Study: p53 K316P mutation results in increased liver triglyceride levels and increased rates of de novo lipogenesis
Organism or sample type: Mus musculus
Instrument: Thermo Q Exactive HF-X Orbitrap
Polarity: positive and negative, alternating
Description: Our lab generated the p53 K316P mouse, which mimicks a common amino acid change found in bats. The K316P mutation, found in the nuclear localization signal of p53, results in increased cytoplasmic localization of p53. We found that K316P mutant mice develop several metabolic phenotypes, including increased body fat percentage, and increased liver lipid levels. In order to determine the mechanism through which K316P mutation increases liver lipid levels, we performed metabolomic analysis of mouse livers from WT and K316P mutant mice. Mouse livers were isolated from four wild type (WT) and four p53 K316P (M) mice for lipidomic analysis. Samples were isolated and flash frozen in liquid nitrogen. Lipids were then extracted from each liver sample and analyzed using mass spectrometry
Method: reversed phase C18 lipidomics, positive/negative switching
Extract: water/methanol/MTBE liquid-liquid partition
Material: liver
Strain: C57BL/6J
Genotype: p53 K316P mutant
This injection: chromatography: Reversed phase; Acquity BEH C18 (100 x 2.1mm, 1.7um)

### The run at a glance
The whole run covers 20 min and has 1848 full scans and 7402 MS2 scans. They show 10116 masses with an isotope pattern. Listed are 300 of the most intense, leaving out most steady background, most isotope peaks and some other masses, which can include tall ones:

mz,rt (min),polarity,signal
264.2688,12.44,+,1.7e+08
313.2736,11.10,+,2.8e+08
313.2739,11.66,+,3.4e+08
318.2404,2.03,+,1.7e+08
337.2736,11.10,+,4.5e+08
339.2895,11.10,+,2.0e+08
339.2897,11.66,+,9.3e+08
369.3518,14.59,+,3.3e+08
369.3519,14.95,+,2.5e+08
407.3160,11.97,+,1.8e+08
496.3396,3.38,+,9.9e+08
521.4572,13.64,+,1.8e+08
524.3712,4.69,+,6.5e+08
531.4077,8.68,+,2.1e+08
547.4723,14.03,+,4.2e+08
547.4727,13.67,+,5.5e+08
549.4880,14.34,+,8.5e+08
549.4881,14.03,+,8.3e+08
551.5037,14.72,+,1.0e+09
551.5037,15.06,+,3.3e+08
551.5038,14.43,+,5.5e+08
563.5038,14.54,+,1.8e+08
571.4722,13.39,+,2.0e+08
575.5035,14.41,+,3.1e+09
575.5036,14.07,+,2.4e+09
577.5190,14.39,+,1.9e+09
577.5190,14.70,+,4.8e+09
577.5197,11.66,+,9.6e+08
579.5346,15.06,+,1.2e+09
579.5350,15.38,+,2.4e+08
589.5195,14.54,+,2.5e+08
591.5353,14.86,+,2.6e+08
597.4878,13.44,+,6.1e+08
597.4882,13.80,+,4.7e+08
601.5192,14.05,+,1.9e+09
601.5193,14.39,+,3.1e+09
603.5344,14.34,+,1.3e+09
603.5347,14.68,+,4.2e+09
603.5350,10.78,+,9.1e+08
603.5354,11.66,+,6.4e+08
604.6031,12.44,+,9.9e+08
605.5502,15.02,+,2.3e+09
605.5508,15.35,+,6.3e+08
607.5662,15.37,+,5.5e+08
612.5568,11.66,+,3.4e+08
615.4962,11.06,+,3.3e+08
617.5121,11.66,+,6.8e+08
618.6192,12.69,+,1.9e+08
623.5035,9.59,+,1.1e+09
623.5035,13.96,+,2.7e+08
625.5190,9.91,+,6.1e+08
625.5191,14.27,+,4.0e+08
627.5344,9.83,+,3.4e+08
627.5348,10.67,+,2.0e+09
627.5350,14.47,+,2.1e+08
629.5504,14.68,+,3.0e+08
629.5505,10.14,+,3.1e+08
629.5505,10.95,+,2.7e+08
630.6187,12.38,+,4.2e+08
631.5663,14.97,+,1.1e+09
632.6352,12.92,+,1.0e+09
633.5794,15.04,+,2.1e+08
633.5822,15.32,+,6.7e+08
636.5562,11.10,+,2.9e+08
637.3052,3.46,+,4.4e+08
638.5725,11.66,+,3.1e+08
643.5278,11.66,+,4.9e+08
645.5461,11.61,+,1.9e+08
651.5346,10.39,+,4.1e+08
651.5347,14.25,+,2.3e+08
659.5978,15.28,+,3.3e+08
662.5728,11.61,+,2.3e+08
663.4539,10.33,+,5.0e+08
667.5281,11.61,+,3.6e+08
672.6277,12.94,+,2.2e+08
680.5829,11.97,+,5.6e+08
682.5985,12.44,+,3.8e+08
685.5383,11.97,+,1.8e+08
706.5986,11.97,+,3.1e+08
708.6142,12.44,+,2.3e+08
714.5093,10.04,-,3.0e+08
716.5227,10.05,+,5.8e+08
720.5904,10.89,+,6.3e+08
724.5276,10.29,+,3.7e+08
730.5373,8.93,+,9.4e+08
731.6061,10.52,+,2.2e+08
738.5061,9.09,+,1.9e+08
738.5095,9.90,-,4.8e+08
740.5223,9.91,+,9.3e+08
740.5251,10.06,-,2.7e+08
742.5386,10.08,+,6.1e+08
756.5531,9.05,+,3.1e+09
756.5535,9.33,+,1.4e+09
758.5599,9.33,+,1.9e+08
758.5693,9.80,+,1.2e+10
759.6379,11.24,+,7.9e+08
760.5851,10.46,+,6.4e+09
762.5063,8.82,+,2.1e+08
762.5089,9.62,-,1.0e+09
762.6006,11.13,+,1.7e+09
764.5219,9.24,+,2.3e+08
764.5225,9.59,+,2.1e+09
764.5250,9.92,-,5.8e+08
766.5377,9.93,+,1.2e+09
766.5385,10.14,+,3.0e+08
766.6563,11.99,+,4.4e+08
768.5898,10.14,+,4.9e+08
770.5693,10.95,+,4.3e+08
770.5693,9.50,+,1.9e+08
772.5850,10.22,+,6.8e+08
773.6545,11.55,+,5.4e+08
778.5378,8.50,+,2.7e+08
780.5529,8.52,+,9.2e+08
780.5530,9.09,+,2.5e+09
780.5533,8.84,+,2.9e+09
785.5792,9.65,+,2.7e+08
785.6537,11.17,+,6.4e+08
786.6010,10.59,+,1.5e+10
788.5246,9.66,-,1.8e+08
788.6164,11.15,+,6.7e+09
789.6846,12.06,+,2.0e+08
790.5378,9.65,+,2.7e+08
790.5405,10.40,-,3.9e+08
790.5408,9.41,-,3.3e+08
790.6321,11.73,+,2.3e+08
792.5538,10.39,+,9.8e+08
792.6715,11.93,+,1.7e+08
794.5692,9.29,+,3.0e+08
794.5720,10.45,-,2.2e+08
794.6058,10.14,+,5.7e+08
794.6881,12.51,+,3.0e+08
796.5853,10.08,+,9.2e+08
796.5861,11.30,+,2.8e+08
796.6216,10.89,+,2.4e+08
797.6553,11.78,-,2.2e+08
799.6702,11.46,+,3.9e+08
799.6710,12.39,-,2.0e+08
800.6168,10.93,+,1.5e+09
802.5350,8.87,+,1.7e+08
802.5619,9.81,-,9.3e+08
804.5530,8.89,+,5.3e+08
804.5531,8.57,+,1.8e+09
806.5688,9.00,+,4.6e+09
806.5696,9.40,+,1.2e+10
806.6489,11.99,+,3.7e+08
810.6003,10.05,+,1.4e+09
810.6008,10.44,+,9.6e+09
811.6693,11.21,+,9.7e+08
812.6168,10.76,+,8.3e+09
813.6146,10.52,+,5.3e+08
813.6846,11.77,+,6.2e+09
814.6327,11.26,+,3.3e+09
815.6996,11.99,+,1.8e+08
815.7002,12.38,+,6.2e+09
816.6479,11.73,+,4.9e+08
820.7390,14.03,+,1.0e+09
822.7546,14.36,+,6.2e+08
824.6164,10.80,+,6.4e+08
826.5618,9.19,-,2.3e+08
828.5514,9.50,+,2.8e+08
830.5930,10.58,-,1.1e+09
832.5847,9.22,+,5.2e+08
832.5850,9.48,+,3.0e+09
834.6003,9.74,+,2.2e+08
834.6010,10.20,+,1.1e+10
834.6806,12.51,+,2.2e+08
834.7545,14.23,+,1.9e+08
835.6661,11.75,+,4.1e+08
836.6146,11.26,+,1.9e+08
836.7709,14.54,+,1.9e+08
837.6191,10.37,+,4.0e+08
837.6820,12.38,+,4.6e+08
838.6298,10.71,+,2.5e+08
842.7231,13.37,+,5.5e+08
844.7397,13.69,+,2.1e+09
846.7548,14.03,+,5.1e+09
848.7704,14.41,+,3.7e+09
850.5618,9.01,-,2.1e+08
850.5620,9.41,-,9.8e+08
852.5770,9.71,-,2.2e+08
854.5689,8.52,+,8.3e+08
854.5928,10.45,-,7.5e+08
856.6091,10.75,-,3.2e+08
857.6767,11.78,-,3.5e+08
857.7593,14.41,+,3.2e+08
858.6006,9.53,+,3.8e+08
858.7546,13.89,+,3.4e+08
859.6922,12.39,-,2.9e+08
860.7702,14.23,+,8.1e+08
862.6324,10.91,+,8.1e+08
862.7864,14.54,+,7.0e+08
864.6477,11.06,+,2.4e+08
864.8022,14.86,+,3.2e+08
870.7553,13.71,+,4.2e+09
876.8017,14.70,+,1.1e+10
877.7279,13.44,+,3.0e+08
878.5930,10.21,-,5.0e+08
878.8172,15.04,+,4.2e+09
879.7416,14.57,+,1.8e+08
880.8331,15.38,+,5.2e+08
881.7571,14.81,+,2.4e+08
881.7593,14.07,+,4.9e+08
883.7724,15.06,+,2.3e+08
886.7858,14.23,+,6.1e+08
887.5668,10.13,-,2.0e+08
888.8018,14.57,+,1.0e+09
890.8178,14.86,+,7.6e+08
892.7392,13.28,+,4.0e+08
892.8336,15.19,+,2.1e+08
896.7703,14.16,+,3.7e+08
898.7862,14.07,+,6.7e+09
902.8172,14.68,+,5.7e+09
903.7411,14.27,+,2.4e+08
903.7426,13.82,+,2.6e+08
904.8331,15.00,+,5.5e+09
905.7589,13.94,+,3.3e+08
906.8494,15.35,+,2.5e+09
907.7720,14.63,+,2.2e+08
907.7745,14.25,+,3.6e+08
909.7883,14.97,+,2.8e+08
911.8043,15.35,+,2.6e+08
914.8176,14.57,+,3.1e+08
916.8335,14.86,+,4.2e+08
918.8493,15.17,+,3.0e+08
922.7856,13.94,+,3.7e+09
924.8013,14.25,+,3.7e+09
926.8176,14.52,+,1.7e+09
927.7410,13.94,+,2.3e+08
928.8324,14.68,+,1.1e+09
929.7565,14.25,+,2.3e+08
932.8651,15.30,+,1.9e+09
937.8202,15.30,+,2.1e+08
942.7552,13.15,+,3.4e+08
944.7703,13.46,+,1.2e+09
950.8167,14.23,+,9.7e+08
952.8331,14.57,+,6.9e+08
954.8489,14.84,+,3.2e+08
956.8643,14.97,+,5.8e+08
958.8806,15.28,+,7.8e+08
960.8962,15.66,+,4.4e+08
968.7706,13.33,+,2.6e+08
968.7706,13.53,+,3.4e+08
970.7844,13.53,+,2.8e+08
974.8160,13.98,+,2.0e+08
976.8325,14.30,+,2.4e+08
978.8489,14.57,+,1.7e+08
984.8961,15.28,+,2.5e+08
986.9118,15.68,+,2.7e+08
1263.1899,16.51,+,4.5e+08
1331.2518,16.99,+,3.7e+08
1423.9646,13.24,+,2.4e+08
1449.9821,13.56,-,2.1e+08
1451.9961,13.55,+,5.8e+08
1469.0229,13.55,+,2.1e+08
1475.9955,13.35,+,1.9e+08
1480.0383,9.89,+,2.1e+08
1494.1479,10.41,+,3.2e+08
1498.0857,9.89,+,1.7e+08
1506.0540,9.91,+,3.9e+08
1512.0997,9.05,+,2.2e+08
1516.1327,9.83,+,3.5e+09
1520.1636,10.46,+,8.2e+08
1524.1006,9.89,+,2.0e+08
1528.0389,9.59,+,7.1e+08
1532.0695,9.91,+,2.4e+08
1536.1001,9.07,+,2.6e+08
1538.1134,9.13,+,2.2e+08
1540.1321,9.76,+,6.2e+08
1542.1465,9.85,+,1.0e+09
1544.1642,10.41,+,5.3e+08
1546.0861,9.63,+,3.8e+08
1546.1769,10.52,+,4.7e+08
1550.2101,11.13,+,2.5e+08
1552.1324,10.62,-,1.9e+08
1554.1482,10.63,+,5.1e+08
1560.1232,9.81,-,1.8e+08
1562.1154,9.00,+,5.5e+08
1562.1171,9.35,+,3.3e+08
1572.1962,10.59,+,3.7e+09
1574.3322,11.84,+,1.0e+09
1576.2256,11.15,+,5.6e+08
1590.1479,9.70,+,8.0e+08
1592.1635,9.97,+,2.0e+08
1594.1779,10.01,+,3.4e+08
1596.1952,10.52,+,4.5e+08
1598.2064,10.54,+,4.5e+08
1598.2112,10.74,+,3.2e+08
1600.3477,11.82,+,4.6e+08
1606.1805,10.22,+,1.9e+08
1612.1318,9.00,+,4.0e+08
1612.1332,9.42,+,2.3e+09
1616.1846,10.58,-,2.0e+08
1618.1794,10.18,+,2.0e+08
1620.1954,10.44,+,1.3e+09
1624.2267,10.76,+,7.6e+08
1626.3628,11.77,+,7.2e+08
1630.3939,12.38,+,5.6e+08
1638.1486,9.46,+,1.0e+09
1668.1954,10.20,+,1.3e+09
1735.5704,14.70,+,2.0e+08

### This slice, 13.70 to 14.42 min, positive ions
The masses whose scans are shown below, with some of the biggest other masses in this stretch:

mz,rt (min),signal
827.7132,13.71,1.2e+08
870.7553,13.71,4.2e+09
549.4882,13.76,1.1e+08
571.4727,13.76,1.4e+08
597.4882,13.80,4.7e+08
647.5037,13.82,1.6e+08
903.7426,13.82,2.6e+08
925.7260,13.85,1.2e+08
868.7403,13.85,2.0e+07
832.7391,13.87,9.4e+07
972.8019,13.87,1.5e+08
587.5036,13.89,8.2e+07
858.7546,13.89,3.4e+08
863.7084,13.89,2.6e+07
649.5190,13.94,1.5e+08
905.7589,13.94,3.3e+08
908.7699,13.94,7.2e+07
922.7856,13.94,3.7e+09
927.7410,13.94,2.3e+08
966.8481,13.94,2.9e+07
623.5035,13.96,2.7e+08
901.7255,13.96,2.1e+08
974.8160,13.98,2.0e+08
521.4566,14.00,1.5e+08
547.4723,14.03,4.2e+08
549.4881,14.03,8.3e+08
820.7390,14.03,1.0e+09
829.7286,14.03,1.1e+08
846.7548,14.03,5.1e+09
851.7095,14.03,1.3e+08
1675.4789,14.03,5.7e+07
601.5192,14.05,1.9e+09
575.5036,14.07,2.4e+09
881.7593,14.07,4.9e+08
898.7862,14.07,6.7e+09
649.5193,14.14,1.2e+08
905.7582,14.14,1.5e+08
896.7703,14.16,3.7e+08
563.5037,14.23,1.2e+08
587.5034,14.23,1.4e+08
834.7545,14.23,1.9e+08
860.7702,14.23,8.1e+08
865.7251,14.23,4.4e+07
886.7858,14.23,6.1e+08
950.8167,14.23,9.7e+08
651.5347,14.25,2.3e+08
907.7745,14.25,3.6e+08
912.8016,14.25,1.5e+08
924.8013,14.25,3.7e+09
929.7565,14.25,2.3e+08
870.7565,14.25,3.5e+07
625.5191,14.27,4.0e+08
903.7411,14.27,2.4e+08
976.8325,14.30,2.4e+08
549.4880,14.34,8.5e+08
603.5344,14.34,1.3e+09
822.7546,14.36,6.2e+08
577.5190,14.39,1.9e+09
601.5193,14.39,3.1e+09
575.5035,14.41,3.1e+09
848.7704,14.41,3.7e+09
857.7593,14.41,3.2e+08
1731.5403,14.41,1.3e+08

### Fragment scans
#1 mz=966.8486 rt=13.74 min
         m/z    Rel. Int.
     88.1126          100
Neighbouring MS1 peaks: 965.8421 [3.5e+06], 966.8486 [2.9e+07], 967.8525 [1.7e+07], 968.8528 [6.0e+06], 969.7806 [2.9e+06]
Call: Ion formula C62H112NO6+; adduct and structure open. Estimated probability 0.90.

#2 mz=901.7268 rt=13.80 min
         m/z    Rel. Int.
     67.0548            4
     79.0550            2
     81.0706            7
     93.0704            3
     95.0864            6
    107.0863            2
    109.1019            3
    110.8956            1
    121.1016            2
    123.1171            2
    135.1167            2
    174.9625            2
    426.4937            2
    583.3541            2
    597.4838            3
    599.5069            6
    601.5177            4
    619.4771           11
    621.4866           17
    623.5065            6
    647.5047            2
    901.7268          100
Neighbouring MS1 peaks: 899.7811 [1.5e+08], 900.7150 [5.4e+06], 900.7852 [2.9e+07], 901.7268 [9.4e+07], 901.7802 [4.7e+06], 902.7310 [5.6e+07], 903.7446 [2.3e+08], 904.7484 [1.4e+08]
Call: Ion formula probably C57H98NaO6+.
Peak formulas, by exact mass: 67.0548 = C5H7+ | 79.0550 = C6H7+ | 81.0706 = C6H9+ | 93.0704 = C7H9+ | 95.0864 = C7H11+ | 107.0863 = C8H11+ | 109.1019 = C8H13+ | 121.1016 = C9H13+ | 123.1171 = C9H15+ | 135.1167 = C10H15+ | 599.5069 = C39H67O4+ | 601.5177 = C37H70NaO4+ | 619.4771 = C41H63O4+ | 621.4866 = C39H66NaO4+ | 623.5065 = C41H67O4+ | 901.7268 = C57H98NaO6+ precursor

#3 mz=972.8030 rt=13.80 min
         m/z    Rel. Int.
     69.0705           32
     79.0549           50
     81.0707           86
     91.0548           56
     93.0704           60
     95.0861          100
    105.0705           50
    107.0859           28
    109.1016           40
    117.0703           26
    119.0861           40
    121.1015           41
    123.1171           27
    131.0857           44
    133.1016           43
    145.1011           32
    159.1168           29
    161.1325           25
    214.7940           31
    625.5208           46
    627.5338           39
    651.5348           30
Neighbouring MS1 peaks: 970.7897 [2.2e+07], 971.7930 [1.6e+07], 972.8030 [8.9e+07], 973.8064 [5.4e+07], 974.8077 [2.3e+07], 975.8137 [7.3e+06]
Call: Lipid: TG 60:10 (C63H102O6, [M+NH4]+).
Peak formulas, by exact mass: 69.0705 = C5H9+ | 79.0549 = C6H7+ | 81.0707 = C6H9+ | 91.0548 = C7H7+ | 93.0704 = C7H9+ | 95.0861 = C7H11+ | 105.0705 = C8H9+ | 107.0859 = C8H11+ | 109.1016 = C8H13+ | 117.0703 = C9H9+ | 119.0861 = C9H11+ | 121.1015 = C9H13+ | 123.1171 = C9H15+ | 131.0857 = C10H11+ | 133.1016 = C10H13+ | 145.1011 = C11H13+ | 159.1168 = C12H15+ | 161.1325 = C12H17+ | 625.5208 = C41H69O4+ | 651.5348 = C43H71O4+

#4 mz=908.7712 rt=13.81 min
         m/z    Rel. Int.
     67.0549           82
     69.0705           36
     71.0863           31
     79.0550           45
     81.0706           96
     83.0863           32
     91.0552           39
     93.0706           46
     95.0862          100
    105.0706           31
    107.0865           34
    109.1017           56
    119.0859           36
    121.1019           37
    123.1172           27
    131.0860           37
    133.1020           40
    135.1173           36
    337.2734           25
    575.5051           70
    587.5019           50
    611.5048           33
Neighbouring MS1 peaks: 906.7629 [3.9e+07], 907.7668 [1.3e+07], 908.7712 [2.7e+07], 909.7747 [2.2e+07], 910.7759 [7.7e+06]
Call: Lipid: TG 55:7 (C58H98O6, [M+NH4]+).
Peak formulas, by exact mass: 67.0549 = C5H7+ | 69.0705 = C5H9+ | 71.0863 = C5H11+ | 79.0550 = C6H7+ | 81.0706 = C6H9+ | 83.0863 = C6H11+ | 91.0552 = C7H7+ | 93.0706 = C7H9+ | 95.0862 = C7H11+ | 105.0706 = C8H9+ | 107.0865 = C8H11+ | 109.1017 = C8H13+ | 119.0859 = C9H11+ | 121.1019 = C9H13+ | 123.1172 = C9H15+ | 131.0860 = C10H11+ | 133.1020 = C10H13+ | 135.1173 = C10H15+ | 575.5051 = C37H67O4+ | 611.5048 = C40H67O4+

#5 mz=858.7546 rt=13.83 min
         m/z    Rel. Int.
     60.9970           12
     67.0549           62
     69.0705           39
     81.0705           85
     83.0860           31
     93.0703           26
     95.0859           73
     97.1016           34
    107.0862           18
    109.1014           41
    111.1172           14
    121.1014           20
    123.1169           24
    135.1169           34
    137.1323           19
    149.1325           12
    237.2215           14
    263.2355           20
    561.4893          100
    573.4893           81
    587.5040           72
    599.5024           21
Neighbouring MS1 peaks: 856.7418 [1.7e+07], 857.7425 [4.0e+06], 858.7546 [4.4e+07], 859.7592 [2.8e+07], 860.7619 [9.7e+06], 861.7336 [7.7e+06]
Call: Level 3: TG 51:4 | C54H96O6 | [M+NH4]+. Sum composition; the individual chains are not resolved.
Peak formulas, by exact mass: 67.0549 = C5H7+ | 69.0705 = C5H9+ | 81.0705 = C6H9+ | 83.0860 = C6H11+ | 93.0703 = C7H9+ | 95.0859 = C7H11+ | 97.1016 = C7H13+ | 107.0862 = C8H11+ | 109.1014 = C8H13+ | 111.1172 = C8H15+ | 121.1014 = C9H13+ | 123.1169 = C9H15+ | 135.1169 = C10H15+ | 137.1323 = C10H17+ | 149.1325 = C11H17+ | 237.2215 = C16H29O+ | 561.4893 = C36H65O4+ | 573.4893 = C37H65O4+ | 587.5040 = C38H67O4+

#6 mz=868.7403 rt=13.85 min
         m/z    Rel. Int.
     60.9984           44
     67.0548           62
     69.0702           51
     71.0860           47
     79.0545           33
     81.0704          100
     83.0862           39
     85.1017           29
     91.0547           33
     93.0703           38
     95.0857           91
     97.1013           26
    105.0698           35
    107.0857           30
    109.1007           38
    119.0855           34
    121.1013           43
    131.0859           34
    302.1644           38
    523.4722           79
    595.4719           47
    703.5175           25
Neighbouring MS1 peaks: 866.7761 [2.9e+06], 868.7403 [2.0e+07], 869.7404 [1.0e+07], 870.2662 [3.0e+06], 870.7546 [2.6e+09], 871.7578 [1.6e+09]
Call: Lipid: TG 52:6 (C55H94O6, [M+NH4]+).
Peak formulas, by exact mass: 67.0548 = C5H7+ | 69.0702 = C5H9+ | 71.0860 = C5H11+ | 79.0545 = C6H7+ | 81.0704 = C6H9+ | 83.0862 = C6H11+ | 85.1017 = C6H13+ | 91.0547 = C7H7+ | 93.0703 = C7H9+ | 95.0857 = C7H11+ | 97.1013 = C7H13+ | 105.0698 = C8H9+ | 107.0857 = C8H11+ | 109.1007 = C8H13+ | 119.0855 = C9H11+ | 121.1013 = C9H13+ | 131.0859 = C10H11+ | 523.4722 = C33H63O4+ | 595.4719 = C39H63O4+

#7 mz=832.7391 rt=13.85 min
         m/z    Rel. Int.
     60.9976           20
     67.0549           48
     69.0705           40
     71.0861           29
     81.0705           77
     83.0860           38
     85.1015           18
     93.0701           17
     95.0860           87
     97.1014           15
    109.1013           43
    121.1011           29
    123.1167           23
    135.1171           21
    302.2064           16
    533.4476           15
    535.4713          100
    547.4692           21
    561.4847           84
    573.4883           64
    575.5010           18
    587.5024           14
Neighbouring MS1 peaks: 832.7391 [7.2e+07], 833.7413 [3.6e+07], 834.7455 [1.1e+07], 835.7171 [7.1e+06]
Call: Ion formula C52H98NO6+; adduct and structure open. Estimated probability 1.00.
Peak formulas, by exact mass: 67.0549 = C5H7+ | 69.0705 = C5H9+ | 71.0861 = C5H11+ | 81.0705 = C6H9+ | 83.0860 = C6H11+ | 85.1015 = C6H13+ | 93.0701 = C7H9+ | 95.0860 = C7H11+ | 97.1014 = C7H13+ | 109.1013 = C8H13+ | 121.1011 = C9H13+ | 123.1167 = C9H15+ | 135.1171 = C10H15+ | 533.4476 = C33H59NO4+• | 573.4883 = C37H65O4+

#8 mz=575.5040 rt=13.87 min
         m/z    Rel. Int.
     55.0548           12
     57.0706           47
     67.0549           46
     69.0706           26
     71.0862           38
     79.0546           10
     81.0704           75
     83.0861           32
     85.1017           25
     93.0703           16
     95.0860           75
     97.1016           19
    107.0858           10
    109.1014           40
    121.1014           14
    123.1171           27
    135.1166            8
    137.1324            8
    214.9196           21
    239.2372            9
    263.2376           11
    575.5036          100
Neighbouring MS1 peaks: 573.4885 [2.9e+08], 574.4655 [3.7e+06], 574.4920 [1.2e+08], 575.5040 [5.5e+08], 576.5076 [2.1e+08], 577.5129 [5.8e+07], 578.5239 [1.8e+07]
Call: Ion formula C37H67O4+; adduct and structure open. Estimated probability 1.00.
Peak formulas, by exact mass: 55.0548 = C4H7+ | 57.0706 = C4H9+ | 67.0549 = C5H7+ | 69.0706 = C5H9+ | 71.0862 = C5H11+ | 79.0546 = C6H7+ | 81.0704 = C6H9+ | 83.0861 = C6H11+ | 85.1017 = C6H13+ | 93.0703 = C7H9+ | 95.0860 = C7H11+ | 97.1016 = C7H13+ | 107.0858 = C8H11+ | 109.1014 = C8H13+ | 121.1014 = C9H13+ | 123.1171 = C9H15+ | 135.1166 = C10H15+ | 137.1324 = C10H17+ | 239.2372 = C16H31O+ | 263.2376 = C18H31O+ | 575.5036 = C37H67O4+ precursor

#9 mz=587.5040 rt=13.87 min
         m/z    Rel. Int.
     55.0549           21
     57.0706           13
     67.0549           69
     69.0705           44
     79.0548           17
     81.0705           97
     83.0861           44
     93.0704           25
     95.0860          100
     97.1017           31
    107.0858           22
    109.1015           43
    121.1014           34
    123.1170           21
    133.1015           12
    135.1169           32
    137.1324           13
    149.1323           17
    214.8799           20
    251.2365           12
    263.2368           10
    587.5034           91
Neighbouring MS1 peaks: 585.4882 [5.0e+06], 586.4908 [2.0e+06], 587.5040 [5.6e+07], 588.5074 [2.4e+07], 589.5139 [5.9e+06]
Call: Elutes with scan 5, whose fragments include this mass, so it may be a piece broken off in the ion source. From this scan alone: Ion formula C38H67O4+; adduct and structure open. Estimated probability 0.97. Class: Glycerolipids.
Peak formulas, by exact mass: 55.0549 = C4H7+ | 57.0706 = C4H9+ | 67.0549 = C5H7+ | 69.0705 = C5H9+ | 79.0548 = C6H7+ | 81.0705 = C6H9+ | 83.0861 = C6H11+ | 93.0704 = C7H9+ | 95.0860 = C7H11+ | 97.1017 = C7H13+ | 107.0858 = C8H11+ | 109.1015 = C8H13+ | 121.1014 = C9H13+ | 123.1170 = C9H15+ | 133.1015 = C10H13+ | 135.1169 = C10H15+ | 137.1324 = C10H17+ | 149.1323 = C11H17+ | 263.2368 = C18H31O+ | 587.5034 = C38H67O4+ precursor

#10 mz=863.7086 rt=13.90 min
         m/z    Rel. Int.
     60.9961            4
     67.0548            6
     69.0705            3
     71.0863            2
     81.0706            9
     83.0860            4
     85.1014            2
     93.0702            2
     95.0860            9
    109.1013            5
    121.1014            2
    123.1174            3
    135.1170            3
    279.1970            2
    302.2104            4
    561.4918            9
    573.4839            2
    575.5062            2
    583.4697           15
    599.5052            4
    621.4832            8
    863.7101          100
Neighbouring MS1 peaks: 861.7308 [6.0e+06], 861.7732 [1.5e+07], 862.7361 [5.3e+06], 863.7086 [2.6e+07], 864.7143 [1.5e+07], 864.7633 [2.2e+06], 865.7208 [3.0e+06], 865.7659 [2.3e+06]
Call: Elutes with scan 5, and together they fit one molecule, C54H96O6, as [M+NH4]+ there and [M+Na]+ here. That would make the ion C54H96NaO6+.
Peak formulas, by exact mass: 67.0548 = C5H7+ | 69.0705 = C5H9+ | 71.0863 = C5H11+ | 81.0706 = C6H9+ | 83.0860 = C6H11+ | 85.1014 = C6H13+ | 93.0702 = C7H9+ | 95.0860 = C7H11+ | 109.1013 = C8H13+ | 121.1014 = C9H13+ | 123.1174 = C9H15+ | 135.1170 = C10H15+ | 279.1970 = C17H27O3+ | 561.4918 = C36H65O4+ | 575.5062 = C37H67O4+ | 583.4697 = C36H64NaO4+ | 863.7101 = C54H96NaO6+ precursor

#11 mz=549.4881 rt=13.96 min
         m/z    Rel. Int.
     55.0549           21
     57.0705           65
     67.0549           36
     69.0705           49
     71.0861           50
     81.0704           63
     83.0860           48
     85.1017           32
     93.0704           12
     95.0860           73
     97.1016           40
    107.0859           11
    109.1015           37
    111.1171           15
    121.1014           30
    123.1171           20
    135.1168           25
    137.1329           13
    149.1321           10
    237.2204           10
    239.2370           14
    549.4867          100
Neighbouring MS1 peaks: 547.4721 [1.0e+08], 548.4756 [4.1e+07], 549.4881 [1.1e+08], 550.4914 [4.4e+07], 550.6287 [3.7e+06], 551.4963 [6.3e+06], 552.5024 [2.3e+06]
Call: Ion formula C35H65O4+; adduct and structure open. Estimated probability 1.00. Class: Glycerolipids.
Peak formulas, by exact mass: 55.0549 = C4H7+ | 57.0705 = C4H9+ | 67.0549 = C5H7+ | 69.0705 = C5H9+ | 71.0861 = C5H11+ | 81.0704 = C6H9+ | 83.0860 = C6H11+ | 85.1017 = C6H13+ | 93.0704 = C7H9+ | 95.0860 = C7H11+ | 97.1016 = C7H13+ | 107.0859 = C8H11+ | 109.1015 = C8H13+ | 111.1171 = C8H15+ | 121.1014 = C9H13+ | 123.1171 = C9H15+ | 135.1168 = C10H15+ | 137.1329 = C10H17+ | 149.1321 = C11H17+ | 239.2370 = C16H31O+ | 549.4867 = C35H65O4+ precursor

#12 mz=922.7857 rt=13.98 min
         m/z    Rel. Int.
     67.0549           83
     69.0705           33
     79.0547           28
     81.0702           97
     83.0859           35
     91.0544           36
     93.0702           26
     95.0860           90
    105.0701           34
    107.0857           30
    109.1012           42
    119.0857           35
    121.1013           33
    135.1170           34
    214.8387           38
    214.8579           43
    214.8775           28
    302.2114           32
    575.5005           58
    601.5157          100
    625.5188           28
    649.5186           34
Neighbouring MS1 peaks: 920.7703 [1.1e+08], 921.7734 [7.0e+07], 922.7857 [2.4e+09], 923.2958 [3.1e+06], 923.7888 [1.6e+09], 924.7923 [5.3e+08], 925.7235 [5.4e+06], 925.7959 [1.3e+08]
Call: Ion formula C59H104NO6+; adduct and structure open. Estimated probability 1.00.
Peak formulas, by exact mass: 67.0549 = C5H7+ | 69.0705 = C5H9+ | 79.0547 = C6H7+ | 81.0702 = C6H9+ | 83.0859 = C6H11+ | 91.0544 = C7H7+ | 93.0702 = C7H9+ | 95.0860 = C7H11+ | 105.0701 = C8H9+ | 107.0857 = C8H11+ | 109.1012 = C8H13+ | 119.0857 = C9H11+ | 121.1013 = C9H13+ | 135.1170 = C10H15+ | 302.2114 = C19H28NO2+ | 625.5188 = C41H69O4+

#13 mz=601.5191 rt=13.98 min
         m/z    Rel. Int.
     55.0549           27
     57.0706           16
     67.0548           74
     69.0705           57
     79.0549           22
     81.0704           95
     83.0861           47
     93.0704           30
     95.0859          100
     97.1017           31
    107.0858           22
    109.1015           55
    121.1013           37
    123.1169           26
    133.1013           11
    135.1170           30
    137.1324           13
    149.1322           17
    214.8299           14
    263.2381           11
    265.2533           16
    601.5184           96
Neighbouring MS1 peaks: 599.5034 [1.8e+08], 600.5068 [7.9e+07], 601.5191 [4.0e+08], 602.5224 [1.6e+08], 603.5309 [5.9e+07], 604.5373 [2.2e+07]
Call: Ion formula C39H69O4+; adduct and structure open. Estimated probability 0.99.
Peak formulas, by exact mass: 55.0549 = C4H7+ | 57.0706 = C4H9+ | 67.0548 = C5H7+ | 69.0705 = C5H9+ | 79.0549 = C6H7+ | 81.0704 = C6H9+ | 83.0861 = C6H11+ | 93.0704 = C7H9+ | 95.0859 = C7H11+ | 97.1017 = C7H13+ | 107.0858 = C8H11+ | 109.1015 = C8H13+ | 121.1013 = C9H13+ | 123.1169 = C9H15+ | 133.1013 = C10H13+ | 135.1170 = C10H15+ | 137.1324 = C10H17+ | 149.1322 = C11H17+ | 263.2381 = C18H31O+ | 265.2533 = C18H33O+ | 601.5184 = C39H69O4+ precursor

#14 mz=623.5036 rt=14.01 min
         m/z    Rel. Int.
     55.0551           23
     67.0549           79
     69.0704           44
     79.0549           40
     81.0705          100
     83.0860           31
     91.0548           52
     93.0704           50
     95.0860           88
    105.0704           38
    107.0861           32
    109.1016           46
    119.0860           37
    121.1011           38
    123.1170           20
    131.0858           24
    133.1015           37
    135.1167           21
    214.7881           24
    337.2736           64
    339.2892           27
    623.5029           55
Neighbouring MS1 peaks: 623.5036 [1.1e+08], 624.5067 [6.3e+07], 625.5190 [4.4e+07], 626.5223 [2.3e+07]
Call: Ion formula C41H67O4+; adduct and structure open. Estimated probability 0.97. Class: Glycerolipids.
Peak formulas, by exact mass: 55.0551 = C4H7+ | 67.0549 = C5H7+ | 69.0704 = C5H9+ | 79.0549 = C6H7+ | 81.0705 = C6H9+ | 83.0860 = C6H11+ | 91.0548 = C7H7+ | 93.0704 = C7H9+ | 95.0860 = C7H11+ | 105.0704 = C8H9+ | 107.0861 = C8H11+ | 109.1016 = C8H13+ | 119.0860 = C9H11+ | 121.1011 = C9H13+ | 123.1170 = C9H15+ | 131.0858 = C10H11+ | 133.1015 = C10H13+ | 135.1167 = C10H15+ | 623.5029 = C41H67O4+ precursor

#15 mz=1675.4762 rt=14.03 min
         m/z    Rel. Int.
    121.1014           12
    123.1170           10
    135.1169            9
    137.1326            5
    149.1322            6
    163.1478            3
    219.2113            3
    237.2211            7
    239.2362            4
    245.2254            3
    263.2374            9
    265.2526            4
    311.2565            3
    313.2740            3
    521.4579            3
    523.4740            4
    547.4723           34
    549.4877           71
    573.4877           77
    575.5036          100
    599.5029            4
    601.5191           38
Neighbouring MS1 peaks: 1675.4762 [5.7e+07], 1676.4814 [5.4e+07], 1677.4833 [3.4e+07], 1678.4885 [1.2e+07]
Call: Ion formula C106H196NO12+; adduct and structure open. Another ion of the same compound would help confirm this. Some main peaks are unassigned, so the spectrum may be mixed.

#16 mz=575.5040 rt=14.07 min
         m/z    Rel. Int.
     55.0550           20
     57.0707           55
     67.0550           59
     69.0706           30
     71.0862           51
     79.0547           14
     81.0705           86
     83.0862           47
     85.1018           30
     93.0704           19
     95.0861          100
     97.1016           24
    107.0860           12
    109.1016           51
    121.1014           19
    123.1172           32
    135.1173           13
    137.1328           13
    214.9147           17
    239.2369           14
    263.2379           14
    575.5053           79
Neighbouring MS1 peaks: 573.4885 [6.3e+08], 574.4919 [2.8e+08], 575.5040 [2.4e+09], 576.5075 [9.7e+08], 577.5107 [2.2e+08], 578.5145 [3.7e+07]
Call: Ion formula C37H67O4+; adduct and structure open. Estimated probability 1.00. Class: Glycerolipids.
Peak formulas, by exact mass: 55.0550 = C4H7+ | 57.0707 = C4H9+ | 67.0550 = C5H7+ | 69.0706 = C5H9+ | 71.0862 = C5H11+ | 79.0547 = C6H7+ | 81.0705 = C6H9+ | 83.0862 = C6H11+ | 85.1018 = C6H13+ | 93.0704 = C7H9+ | 95.0861 = C7H11+ | 97.1016 = C7H13+ | 107.0860 = C8H11+ | 109.1016 = C8H13+ | 121.1014 = C9H13+ | 123.1172 = C9H15+ | 135.1173 = C10H15+ | 137.1328 = C10H17+ | 239.2369 = C16H31O+ | 263.2379 = C18H31O+ | 575.5053 = C37H67O4+ precursor

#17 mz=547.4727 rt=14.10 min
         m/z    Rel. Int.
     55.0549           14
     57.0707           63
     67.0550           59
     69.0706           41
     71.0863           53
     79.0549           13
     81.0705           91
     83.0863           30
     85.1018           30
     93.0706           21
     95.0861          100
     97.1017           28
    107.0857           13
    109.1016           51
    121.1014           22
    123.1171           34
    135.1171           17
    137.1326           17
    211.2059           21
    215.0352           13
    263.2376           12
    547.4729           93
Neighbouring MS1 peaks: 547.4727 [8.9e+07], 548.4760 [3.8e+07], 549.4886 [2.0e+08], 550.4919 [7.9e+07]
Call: Ion formula C35H63O4+; adduct and structure open. Estimated probability 0.99. Class: Glycerolipids.
Peak formulas, by exact mass: 55.0549 = C4H7+ | 57.0707 = C4H9+ | 67.0550 = C5H7+ | 69.0706 = C5H9+ | 71.0863 = C5H11+ | 79.0549 = C6H7+ | 81.0705 = C6H9+ | 83.0863 = C6H11+ | 85.1018 = C6H13+ | 93.0706 = C7H9+ | 95.0861 = C7H11+ | 97.1017 = C7H13+ | 107.0857 = C8H11+ | 109.1016 = C8H13+ | 121.1014 = C9H13+ | 123.1171 = C9H15+ | 135.1171 = C10H15+ | 137.1326 = C10H17+ | 211.2059 = C14H27O+ | 263.2376 = C18H31O+ | 547.4729 = C35H63O4+ precursor

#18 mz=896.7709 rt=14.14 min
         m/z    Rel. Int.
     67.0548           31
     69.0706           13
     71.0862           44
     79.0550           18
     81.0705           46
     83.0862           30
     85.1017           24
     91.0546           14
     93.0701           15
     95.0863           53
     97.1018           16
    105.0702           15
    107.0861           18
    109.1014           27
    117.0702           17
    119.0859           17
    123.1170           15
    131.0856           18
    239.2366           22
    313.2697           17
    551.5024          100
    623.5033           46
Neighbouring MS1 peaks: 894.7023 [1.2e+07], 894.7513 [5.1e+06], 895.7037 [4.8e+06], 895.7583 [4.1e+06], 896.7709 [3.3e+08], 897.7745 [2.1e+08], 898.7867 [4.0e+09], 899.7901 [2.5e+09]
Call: Lipid: TG 54:6 (C57H98O6, [M+NH4]+).
Peak formulas, by exact mass: 67.0548 = C5H7+ | 69.0706 = C5H9+ | 71.0862 = C5H11+ | 79.0550 = C6H7+ | 81.0705 = C6H9+ | 83.0862 = C6H11+ | 85.1017 = C6H13+ | 91.0546 = C7H7+ | 93.0701 = C7H9+ | 95.0863 = C7H11+ | 97.1018 = C7H13+ | 105.0702 = C8H9+ | 107.0861 = C8H11+ | 109.1014 = C8H13+ | 117.0702 = C9H9+ | 119.0859 = C9H11+ | 123.1170 = C9H15+ | 131.0856 = C10H11+ | 623.5033 = C41H67O4+

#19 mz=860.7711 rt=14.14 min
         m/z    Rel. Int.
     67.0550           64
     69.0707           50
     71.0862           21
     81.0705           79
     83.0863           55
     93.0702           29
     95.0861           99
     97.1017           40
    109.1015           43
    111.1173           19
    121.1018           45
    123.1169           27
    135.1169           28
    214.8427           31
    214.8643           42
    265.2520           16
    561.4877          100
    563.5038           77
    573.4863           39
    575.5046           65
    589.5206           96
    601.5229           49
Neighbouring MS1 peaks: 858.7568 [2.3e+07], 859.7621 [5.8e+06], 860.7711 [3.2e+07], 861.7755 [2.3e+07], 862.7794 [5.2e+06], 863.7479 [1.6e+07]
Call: triacylglycerol; TG 51:3; C54H98O6; [M+NH4]+.
Peak formulas, by exact mass: 67.0550 = C5H7+ | 69.0707 = C5H9+ | 71.0862 = C5H11+ | 81.0705 = C6H9+ | 83.0863 = C6H11+ | 93.0702 = C7H9+ | 95.0861 = C7H11+ | 97.1017 = C7H13+ | 109.1015 = C8H13+ | 111.1173 = C8H15+ | 121.1018 = C9H13+ | 123.1169 = C9H15+ | 135.1169 = C10H15+ | 561.4877 = C36H65O4+ | 563.5038 = C36H67O4+ | 575.5046 = C37H67O4+ | 589.5206 = C38H69O4+ | 601.5229 = C39H69O4+

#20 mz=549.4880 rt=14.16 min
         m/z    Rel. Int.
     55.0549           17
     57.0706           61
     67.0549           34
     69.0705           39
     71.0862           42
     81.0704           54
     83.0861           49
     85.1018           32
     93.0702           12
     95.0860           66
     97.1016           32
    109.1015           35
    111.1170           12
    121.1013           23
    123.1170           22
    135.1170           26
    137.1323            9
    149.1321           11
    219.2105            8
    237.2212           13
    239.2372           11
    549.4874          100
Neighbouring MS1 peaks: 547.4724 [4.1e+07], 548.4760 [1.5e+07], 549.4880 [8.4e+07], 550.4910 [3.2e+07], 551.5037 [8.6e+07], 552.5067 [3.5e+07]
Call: Ion formula C35H65O4+; adduct and structure open. Estimated probability 1.00.
Peak formulas, by exact mass: 55.0549 = C4H7+ | 57.0706 = C4H9+ | 67.0549 = C5H7+ | 69.0705 = C5H9+ | 71.0862 = C5H11+ | 81.0704 = C6H9+ | 83.0861 = C6H11+ | 85.1018 = C6H13+ | 93.0702 = C7H9+ | 95.0860 = C7H11+ | 97.1016 = C7H13+ | 109.1015 = C8H13+ | 111.1170 = C8H15+ | 121.1013 = C9H13+ | 123.1170 = C9H15+ | 135.1170 = C10H15+ | 137.1323 = C10H17+ | 149.1321 = C11H17+ | 239.2372 = C16H31O+ | 549.4874 = C35H65O4+ precursor

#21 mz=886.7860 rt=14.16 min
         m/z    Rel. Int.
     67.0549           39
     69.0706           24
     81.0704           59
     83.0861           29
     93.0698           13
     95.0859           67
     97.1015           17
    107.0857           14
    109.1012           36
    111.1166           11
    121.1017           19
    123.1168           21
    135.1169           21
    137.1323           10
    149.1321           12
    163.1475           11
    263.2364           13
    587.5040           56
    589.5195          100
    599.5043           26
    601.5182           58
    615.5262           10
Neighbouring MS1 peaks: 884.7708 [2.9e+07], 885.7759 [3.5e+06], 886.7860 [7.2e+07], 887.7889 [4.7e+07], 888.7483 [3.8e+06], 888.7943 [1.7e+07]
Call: Lipid: TG 53:4 (C56H100O6, [M+NH4]+).
Peak formulas, by exact mass: 67.0549 = C5H7+ | 69.0706 = C5H9+ | 81.0704 = C6H9+ | 83.0861 = C6H11+ | 93.0698 = C7H9+ | 95.0859 = C7H11+ | 97.1015 = C7H13+ | 107.0857 = C8H11+ | 109.1012 = C8H13+ | 111.1166 = C8H15+ | 121.1017 = C9H13+ | 123.1168 = C9H15+ | 135.1169 = C10H15+ | 137.1323 = C10H17+ | 149.1321 = C11H17+ | 587.5040 = C38H67O4+ | 589.5195 = C38H69O4+ | 599.5043 = C39H67O4+ | 615.5262 = C39H69NO4+•

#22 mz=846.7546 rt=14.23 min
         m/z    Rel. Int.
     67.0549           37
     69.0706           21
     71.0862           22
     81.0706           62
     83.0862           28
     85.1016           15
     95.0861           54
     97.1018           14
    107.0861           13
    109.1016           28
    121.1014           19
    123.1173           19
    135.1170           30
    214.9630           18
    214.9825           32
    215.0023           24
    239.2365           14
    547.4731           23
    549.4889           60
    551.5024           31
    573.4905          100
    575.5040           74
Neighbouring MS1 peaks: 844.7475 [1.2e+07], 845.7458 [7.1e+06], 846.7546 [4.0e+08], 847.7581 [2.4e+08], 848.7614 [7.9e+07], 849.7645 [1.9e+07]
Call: Level 3: TG 50:3 | C53H96O6 | [M+NH4]+.
Peak formulas, by exact mass: 67.0549 = C5H7+ | 69.0706 = C5H9+ | 71.0862 = C5H11+ | 81.0706 = C6H9+ | 83.0862 = C6H11+ | 85.1016 = C6H13+ | 95.0861 = C7H11+ | 97.1018 = C7H13+ | 107.0861 = C8H11+ | 109.1016 = C8H13+ | 121.1014 = C9H13+ | 123.1173 = C9H15+ | 135.1170 = C10H15+ | 547.4731 = C35H63O4+ | 549.4889 = C35H65O4+ | 573.4905 = C37H65O4+ | 575.5040 = C37H67O4+

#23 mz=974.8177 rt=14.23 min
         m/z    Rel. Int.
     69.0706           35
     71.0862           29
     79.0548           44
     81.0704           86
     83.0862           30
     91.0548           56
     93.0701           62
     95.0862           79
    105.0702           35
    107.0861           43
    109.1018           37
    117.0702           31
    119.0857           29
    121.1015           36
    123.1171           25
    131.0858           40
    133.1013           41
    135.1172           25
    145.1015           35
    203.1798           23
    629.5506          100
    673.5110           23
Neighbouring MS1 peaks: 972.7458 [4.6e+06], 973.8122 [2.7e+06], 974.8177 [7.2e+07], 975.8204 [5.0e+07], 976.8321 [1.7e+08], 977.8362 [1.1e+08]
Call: Ion formula C63H108NO6+; adduct and structure open. Estimated probability 0.99.
Peak formulas, by exact mass: 69.0706 = C5H9+ | 71.0862 = C5H11+ | 79.0548 = C6H7+ | 81.0704 = C6H9+ | 83.0862 = C6H11+ | 91.0548 = C7H7+ | 93.0701 = C7H9+ | 95.0862 = C7H11+ | 105.0702 = C8H9+ | 107.0861 = C8H11+ | 109.1018 = C8H13+ | 117.0702 = C9H9+ | 119.0857 = C9H11+ | 121.1015 = C9H13+ | 123.1171 = C9H15+ | 131.0858 = C10H11+ | 133.1013 = C10H13+ | 135.1172 = C10H15+ | 145.1015 = C11H13+ | 203.1798 = C15H23+ | 629.5506 = C41H73O4+ | 673.5110 = C44H67NO4+•

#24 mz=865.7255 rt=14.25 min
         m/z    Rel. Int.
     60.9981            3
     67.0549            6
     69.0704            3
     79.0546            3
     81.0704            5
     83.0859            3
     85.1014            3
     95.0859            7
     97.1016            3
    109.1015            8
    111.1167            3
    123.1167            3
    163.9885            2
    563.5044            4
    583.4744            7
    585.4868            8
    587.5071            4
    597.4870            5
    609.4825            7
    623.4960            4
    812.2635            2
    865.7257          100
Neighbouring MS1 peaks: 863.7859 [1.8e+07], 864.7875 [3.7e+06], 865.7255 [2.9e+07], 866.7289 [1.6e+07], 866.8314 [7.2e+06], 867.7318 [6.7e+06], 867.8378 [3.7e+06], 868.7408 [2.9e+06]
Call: Appears at about the same time as scan 19, and together they fit one molecule, C54H98O6, as [M+NH4]+ there and [M+Na]+ here. That would make the ion C54H98NaO6+.
Peak formulas, by exact mass: 67.0549 = C5H7+ | 69.0704 = C5H9+ | 79.0546 = C6H7+ | 81.0704 = C6H9+ | 83.0859 = C6H11+ | 85.1014 = C6H13+ | 95.0859 = C7H11+ | 97.1016 = C7H13+ | 109.1015 = C8H13+ | 111.1167 = C8H15+ | 123.1167 = C9H15+ | 583.4744 = C38H63O4+ | 585.4868 = C36H66NaO4+ | 587.5071 = C38H67O4+ | 597.4870 = C37H66NaO4+ | 865.7257 = C54H98NaO6+ precursor

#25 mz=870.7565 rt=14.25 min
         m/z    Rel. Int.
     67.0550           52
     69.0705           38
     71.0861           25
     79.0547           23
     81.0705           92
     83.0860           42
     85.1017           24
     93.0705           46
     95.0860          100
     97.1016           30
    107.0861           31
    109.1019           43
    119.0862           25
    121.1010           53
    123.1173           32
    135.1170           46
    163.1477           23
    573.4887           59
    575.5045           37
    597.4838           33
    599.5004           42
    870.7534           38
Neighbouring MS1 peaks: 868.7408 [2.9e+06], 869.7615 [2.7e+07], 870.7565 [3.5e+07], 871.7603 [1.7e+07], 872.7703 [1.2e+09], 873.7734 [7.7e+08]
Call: Ion formula C55H100NO6+; adduct and structure open. Estimated probability 0.99.
Peak formulas, by exact mass: 67.0550 = C5H7+ | 69.0705 = C5H9+ | 71.0861 = C5H11+ | 79.0547 = C6H7+ | 81.0705 = C6H9+ | 83.0860 = C6H11+ | 85.1017 = C6H13+ | 93.0705 = C7H9+ | 95.0860 = C7H11+ | 97.1016 = C7H13+ | 107.0861 = C8H11+ | 109.1019 = C8H13+ | 119.0862 = C9H11+ | 121.1010 = C9H13+ | 123.1173 = C9H15+ | 135.1170 = C10H15+ | 573.4887 = C37H65O4+ | 575.5045 = C37H67O4+ | 870.7534 = C55H100NO6+ precursor

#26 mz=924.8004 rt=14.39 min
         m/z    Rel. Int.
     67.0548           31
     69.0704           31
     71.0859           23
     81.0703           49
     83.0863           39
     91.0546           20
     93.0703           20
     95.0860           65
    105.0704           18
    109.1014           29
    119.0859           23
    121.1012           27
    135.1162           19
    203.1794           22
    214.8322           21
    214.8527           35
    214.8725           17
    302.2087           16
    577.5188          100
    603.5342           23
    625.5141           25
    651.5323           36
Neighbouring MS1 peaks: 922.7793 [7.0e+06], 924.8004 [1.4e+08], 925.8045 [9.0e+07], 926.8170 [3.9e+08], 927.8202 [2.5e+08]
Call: Ion formula C59H106NO6+; adduct and structure open. Estimated probability 1.00. Class: Glycerolipids.
Peak formulas, by exact mass: 67.0548 = C5H7+ | 69.0704 = C5H9+ | 71.0859 = C5H11+ | 81.0703 = C6H9+ | 83.0863 = C6H11+ | 91.0546 = C7H7+ | 93.0703 = C7H9+ | 95.0860 = C7H11+ | 105.0704 = C8H9+ | 109.1014 = C8H13+ | 119.0859 = C9H11+ | 121.1012 = C9H13+ | 203.1794 = C15H23+

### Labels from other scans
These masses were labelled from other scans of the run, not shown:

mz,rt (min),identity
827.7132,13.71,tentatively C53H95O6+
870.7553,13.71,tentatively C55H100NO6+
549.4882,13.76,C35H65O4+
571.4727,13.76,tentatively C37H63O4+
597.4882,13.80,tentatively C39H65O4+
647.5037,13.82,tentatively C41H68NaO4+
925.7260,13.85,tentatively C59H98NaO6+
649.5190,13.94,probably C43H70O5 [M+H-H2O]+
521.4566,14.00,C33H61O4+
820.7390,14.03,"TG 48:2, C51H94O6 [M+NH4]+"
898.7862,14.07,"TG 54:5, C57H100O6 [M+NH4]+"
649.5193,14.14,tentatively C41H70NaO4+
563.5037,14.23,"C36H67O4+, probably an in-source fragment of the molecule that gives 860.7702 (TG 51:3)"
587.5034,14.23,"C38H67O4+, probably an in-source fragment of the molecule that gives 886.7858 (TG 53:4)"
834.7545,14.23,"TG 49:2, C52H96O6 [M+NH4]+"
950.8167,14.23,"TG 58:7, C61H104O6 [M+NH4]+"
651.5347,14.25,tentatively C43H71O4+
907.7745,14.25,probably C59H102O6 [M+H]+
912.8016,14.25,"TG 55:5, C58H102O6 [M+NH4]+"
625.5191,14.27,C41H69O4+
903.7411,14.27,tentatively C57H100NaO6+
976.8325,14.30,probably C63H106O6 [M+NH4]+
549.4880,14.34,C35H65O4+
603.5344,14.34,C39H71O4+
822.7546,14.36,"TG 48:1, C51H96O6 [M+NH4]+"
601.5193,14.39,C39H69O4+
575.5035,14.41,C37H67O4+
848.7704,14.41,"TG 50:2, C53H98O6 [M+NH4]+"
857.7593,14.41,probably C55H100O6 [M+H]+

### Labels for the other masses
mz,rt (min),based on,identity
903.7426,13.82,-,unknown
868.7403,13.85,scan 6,"TG 52:6, C55H94O6 [M+NH4]+"
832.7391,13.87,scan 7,C52H98NO6+
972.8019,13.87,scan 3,"TG 60:10, C63H102O6 [M+NH4]+"
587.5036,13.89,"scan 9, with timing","C38H67O4+, probably an in-source fragment of the molecule that gives 858.7546 (TG 51:4)"
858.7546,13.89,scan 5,"TG 51:4, C54H96O6 [M+NH4]+"
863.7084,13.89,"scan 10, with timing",probably [M+Na]+ of the molecule that gives 858.7546 (TG 51:4)
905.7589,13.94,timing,probably [M+H]+ of the molecule that gives 922.7856 (C59H100O6)
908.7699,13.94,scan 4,"TG 55:7, C58H98O6 [M+NH4]+"
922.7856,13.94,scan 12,"C59H104NO6+, which with 905.7589 and 927.7410 fits [M+NH4]+ of C59H100O6"
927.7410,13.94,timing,probably [M+Na]+ of the molecule that gives 922.7856 (C59H100O6)
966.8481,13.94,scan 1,C62H112NO6+
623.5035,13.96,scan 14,C41H67O4+
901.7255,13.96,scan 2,tentatively C57H98NaO6+
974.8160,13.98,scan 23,C63H108NO6+
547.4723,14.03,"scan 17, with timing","C35H63O4+, probably an in-source fragment of the molecule that gives 846.7548 (TG 50:3)"
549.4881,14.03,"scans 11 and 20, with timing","C35H65O4+, probably an in-source fragment of the molecule that gives 846.7548 (TG 50:3)"
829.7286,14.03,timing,probably [M+H]+ of the molecule that gives 846.7548 (TG 50:3)
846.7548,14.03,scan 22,"TG 50:3, C53H96O6 [M+NH4]+"
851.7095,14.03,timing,probably [M+Na]+ of the molecule that gives 846.7548 (TG 50:3)
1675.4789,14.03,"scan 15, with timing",probably [2M+NH4]+ of the molecule that gives 846.7548 (TG 50:3)
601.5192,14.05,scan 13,C39H69O4+
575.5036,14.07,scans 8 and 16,C37H67O4+
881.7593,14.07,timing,probably [M+H]+ of the molecule that gives 898.7862 (TG 54:5)
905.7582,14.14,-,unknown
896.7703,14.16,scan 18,"TG 54:6, C57H98O6 [M+NH4]+"
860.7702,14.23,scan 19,"TG 51:3, C54H98O6 [M+NH4]+"
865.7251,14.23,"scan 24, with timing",probably [M+Na]+ of the molecule that gives 860.7702 (TG 51:3)
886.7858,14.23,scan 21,"TG 53:4, C56H100O6 [M+NH4]+"
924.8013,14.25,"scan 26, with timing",probably [M+NH4]+ of the molecule that gives 907.7745 (C59H102O6)
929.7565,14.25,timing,probably [M+Na]+ of the molecule that gives 907.7745 (C59H102O6)
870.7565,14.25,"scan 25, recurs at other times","C55H100NO6+ (perhaps background, or a peak's tail)"
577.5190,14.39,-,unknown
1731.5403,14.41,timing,probably [2M+NH4]+ of the molecule that gives 857.7593 (C55H100O6)

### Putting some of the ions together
- At 13.89 min, 3 masses probably come from one molecule, TG 51:4 (C54H96O6): 858.7546 [M+NH4]+, 863.7084 [M+Na]+ and 587.5036 fragment.
- At 13.94 min, 3 masses probably come from one molecule, C59H100O6: 922.7856 [M+NH4]+, 905.7589 [M+H]+ and 927.7410 [M+Na]+.
- At 14.03 min, 6 masses probably come from one molecule, TG 50:3 (C53H96O6): 846.7548 [M+NH4]+, 829.7286 [M+H]+, 851.7095 [M+Na]+, 1675.4789 [2M+NH4]+, 547.4723 fragment and 549.4881 fragment.
- At 14.07 min, 2 masses probably come from one molecule, TG 54:5 (C57H100O6): 898.7862 [M+NH4]+ and 881.7593 [M+H]+.
- At 14.23 min, 3 masses probably come from one molecule, TG 51:3 (C54H98O6): 860.7702 [M+NH4]+, 865.7251 [M+Na]+ and 563.5037 fragment.
- At 14.23 min, 2 masses probably come from one molecule, TG 53:4 (C56H100O6): 886.7858 [M+NH4]+ and 587.5034 fragment.
- At 14.25 min, 3 masses probably come from one molecule, C59H102O6: 907.7745 [M+H]+, 929.7565 [M+Na]+ and 924.8013 [M+NH4]+.
- At 14.41 min, 2 masses probably come from one molecule, C55H100O6: 857.7593 [M+H]+ and 1731.5403 [2M+NH4]+.